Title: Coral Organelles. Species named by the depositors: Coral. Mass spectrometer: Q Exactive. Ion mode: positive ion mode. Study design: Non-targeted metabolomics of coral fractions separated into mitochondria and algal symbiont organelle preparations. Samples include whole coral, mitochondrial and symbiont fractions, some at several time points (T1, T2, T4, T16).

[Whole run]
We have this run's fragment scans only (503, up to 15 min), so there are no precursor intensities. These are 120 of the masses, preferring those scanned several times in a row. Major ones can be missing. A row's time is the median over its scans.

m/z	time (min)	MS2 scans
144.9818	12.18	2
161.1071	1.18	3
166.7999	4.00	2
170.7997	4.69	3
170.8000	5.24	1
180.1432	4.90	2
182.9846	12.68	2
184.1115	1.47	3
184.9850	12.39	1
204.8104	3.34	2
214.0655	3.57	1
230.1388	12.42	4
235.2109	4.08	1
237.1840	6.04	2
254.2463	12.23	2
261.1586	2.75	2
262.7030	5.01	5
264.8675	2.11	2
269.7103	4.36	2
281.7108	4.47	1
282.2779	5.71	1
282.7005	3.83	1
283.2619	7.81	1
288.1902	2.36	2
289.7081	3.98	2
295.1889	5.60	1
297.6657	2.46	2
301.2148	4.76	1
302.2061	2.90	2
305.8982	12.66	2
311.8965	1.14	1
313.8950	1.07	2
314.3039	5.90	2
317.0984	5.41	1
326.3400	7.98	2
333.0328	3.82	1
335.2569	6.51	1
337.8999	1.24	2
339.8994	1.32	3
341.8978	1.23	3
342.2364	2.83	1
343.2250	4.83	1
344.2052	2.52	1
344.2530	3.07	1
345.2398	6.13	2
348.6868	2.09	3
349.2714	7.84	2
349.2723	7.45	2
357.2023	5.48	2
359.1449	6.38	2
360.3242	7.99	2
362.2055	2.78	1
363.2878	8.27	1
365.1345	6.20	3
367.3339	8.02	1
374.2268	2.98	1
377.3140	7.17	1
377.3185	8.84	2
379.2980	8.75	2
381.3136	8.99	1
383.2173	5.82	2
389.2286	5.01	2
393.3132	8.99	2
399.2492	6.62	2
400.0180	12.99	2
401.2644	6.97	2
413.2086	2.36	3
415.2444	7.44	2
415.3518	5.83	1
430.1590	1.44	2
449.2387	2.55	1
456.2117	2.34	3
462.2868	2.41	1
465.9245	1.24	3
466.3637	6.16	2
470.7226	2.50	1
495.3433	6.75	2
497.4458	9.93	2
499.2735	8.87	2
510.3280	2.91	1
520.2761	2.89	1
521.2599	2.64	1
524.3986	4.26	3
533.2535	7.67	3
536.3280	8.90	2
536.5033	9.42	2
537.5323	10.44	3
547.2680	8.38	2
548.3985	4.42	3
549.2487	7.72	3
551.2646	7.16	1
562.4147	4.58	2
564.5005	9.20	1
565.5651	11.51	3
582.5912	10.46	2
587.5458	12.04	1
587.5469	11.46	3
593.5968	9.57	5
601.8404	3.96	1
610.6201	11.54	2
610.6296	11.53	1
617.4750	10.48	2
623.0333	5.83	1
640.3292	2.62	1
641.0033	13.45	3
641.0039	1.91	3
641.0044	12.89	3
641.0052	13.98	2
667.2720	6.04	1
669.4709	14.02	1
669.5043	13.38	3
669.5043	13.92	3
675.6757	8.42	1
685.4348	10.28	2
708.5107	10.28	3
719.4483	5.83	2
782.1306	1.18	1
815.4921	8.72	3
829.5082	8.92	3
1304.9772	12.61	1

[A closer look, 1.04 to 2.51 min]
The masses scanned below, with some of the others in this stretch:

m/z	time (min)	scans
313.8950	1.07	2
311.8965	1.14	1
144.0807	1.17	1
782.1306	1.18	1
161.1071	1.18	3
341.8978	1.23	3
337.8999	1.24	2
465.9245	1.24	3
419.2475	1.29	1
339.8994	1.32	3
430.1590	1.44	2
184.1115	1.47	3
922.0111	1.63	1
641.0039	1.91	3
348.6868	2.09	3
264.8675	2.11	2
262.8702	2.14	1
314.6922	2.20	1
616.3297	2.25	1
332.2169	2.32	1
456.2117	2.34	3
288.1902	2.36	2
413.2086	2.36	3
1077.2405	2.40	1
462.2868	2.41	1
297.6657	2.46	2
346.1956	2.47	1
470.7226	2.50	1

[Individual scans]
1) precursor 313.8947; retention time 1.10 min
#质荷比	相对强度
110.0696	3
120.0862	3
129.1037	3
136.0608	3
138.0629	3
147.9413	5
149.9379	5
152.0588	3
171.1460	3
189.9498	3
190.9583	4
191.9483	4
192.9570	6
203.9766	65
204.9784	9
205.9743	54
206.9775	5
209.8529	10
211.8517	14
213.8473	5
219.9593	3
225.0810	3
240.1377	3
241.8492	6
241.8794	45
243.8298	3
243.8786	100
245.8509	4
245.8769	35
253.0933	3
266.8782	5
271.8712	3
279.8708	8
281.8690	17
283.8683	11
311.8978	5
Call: Likely inorganic or metal-containing ion. (p = 0.80)

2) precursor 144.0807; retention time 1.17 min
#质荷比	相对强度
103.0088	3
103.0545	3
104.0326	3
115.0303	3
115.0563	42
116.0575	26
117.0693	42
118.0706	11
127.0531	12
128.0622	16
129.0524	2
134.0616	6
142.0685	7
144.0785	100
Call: Neutral losses: NH3 to 127.0531, HCN to 117.0693. Fragments with one fitting formula: 103.0545 C8H7+.

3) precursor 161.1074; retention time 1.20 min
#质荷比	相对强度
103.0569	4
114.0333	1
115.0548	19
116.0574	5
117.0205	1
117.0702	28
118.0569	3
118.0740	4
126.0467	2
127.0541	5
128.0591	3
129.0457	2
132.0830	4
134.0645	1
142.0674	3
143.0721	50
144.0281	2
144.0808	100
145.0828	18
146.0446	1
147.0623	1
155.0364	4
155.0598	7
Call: Likely Tryptamine, NCCc1c[nH]c2ccccc12 (C10H12N2, [M+H]+). (p = 0.82).
Peak formulas, by exact mass:
115.0548: C9H7+ (loss of CH6N2)
117.0702: C9H9+ (loss of CH4N2)
143.0721: C10H9N+•
144.0808: C10H10N+ (loss of NH3)
Structure candidates for C10H12N2 [M+H]+, most likely first:
Tryptamine, NCCc1c[nH]c2ccccc12, p=0.82
none of these, p=0.18

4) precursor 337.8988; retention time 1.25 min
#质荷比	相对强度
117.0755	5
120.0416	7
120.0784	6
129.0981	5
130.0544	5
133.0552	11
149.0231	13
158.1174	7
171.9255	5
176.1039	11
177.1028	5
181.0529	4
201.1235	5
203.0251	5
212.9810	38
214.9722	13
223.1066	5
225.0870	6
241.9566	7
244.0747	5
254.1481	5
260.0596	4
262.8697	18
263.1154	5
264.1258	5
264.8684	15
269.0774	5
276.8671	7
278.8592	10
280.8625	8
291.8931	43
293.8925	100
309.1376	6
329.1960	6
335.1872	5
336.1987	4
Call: Neutral losses: CH2O2 to 291.8931.

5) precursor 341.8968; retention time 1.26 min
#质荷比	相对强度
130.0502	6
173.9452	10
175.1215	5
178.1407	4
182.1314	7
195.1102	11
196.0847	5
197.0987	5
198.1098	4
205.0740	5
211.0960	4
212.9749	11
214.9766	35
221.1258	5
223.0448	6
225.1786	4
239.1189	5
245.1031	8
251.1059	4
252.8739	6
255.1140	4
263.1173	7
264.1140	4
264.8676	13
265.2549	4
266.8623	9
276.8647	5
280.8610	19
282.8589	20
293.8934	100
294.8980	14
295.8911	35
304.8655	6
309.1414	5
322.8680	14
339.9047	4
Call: Neutral losses: CH2O2 to 295.8911, CH4S to 293.8934. Fragments with one fitting formula: 130.0502 C5H8NO3+.

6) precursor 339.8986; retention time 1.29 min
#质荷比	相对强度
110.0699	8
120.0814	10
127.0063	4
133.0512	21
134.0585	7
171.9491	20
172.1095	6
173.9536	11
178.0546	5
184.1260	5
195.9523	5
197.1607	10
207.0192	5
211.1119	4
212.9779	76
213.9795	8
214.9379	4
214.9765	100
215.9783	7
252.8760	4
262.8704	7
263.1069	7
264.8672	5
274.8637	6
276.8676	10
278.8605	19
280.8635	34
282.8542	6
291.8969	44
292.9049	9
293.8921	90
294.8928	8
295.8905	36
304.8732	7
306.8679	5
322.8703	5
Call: Likely inorganic or metal-containing ion. (p = 0.80)

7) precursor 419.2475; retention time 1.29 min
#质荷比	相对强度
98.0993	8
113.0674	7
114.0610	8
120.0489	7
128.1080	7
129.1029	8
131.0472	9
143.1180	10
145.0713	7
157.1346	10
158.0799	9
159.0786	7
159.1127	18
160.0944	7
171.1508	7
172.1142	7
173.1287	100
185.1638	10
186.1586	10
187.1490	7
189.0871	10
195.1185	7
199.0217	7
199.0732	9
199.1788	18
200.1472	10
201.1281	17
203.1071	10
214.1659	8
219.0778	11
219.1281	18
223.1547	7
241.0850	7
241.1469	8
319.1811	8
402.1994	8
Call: Fragments with one fitting formula: 173.1287 C8H17N2O2+, 159.1127 C7H15N2O2+, 143.1180 C7H15N2O+, 129.1029 C6H13N2O+.

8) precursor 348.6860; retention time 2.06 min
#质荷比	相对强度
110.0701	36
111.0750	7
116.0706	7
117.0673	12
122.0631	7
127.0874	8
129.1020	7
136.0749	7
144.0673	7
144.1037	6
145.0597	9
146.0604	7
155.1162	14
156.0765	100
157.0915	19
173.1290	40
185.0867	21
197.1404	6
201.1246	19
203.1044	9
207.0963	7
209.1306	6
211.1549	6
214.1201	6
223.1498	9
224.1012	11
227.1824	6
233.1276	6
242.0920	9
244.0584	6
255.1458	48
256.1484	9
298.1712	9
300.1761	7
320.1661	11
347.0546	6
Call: Fragments with one fitting formula: 129.1020 C6H13N2O+, 116.0706 C5H10NO2+.

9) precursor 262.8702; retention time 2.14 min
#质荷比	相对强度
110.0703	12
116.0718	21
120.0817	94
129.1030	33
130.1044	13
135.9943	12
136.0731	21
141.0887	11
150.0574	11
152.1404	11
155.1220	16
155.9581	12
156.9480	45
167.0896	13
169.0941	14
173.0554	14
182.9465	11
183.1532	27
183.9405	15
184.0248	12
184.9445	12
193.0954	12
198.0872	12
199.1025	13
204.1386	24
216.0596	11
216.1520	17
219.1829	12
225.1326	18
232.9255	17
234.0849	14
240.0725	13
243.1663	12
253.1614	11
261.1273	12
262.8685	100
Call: Unassigned.

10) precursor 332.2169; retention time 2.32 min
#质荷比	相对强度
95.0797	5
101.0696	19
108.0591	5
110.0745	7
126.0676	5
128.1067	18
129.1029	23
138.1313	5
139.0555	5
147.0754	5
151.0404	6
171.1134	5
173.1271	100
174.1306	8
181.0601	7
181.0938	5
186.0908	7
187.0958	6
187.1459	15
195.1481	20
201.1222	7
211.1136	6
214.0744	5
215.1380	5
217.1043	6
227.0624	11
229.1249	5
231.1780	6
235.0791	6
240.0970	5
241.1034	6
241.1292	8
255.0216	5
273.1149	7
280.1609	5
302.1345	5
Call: Best ion formula, uncertain: C15H30N3O5+. This scan alone may not settle the call.

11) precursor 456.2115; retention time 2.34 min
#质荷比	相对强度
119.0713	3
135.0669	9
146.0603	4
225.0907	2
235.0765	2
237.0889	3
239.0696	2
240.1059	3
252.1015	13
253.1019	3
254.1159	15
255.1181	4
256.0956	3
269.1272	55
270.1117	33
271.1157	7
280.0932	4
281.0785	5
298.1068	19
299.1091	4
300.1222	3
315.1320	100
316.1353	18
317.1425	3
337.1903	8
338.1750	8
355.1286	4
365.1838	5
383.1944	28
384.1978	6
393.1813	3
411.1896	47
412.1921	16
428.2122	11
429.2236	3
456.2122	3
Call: The ion is C24H30N3O6+.

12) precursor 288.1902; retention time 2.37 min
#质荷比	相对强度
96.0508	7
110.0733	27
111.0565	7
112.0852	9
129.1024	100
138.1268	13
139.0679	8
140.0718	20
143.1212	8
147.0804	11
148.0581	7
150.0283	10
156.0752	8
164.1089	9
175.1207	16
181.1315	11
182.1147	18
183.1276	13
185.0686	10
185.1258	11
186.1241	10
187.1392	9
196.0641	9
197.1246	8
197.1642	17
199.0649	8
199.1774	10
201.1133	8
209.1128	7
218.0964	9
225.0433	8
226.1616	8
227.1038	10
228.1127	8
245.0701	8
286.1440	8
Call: Fragments with one fitting formula: 129.1024 C6H13N2O+.

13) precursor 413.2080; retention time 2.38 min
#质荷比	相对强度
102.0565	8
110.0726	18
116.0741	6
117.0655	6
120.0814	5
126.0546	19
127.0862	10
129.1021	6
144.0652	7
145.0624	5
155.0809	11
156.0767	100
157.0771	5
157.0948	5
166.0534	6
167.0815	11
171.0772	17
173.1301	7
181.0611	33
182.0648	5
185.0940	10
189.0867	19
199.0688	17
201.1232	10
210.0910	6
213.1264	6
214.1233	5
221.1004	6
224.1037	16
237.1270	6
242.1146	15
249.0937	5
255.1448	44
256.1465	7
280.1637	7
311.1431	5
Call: Fragments with one fitting formula: 167.0815 C8H11N2O2+, 156.0767 C6H10N3O2+, 144.0652 C6H10NO3+, 129.1021 C6H13N2O+, 120.0814 C8H10N+, 117.0655 C4H9N2O2+.

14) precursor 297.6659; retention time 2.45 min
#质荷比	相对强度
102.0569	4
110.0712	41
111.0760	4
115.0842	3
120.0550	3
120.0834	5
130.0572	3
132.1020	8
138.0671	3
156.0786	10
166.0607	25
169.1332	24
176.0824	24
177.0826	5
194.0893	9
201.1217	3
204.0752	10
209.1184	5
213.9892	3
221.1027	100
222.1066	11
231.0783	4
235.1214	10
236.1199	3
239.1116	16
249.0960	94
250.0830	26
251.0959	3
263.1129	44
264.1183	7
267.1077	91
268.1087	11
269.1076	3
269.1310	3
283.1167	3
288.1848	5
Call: Unknown.

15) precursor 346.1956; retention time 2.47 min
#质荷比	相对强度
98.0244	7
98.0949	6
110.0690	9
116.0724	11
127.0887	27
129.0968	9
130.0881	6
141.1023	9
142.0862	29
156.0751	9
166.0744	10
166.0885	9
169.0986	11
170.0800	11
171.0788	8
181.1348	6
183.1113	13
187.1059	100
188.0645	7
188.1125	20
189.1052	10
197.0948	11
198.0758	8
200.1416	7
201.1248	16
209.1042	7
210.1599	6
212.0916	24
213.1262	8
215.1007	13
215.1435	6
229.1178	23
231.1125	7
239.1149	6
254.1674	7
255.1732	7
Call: Fragments with one fitting formula: 142.0862 C7H12NO2+, 141.1023 C7H13N2O+.

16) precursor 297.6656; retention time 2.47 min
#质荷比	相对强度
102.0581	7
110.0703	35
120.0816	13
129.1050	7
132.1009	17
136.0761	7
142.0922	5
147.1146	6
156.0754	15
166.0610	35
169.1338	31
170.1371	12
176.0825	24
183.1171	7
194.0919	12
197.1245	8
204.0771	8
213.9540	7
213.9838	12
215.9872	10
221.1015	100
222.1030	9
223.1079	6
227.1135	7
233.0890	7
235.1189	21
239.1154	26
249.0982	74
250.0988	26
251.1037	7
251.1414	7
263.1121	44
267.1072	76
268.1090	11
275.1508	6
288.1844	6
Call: No confident match or formula.

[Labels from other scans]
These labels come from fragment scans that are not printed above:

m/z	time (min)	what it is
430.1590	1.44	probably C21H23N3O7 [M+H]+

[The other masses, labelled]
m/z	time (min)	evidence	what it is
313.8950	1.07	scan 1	probably an inorganic or metal-containing ion
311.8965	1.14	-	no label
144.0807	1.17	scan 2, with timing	probably [M+H-NH3]+ of the molecule that gives 161.1071 (likely Tryptamine)
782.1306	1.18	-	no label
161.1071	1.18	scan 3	likely Tryptamine, C10H12N2 [M+H]+
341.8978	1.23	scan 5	no label
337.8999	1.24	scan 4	no label
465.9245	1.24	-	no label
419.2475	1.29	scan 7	no label
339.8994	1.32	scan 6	probably an inorganic or metal-containing ion
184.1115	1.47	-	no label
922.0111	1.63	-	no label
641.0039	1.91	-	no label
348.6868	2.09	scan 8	no label
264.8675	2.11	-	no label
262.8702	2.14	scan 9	no label
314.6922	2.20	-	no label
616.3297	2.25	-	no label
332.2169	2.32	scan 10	tentatively C15H30N3O5+
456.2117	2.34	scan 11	probably C24H30N3O6+
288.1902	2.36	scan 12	no label
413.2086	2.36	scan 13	no label
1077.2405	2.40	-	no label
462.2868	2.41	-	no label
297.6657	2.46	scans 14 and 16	no label
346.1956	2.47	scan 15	no label
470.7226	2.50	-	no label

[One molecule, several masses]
- At 1.18 min, 2 masses probably come from one molecule, likely Tryptamine (C10H12N2): 161.1071 [M+H]+ and 144.0807 [M+H-NH3]+.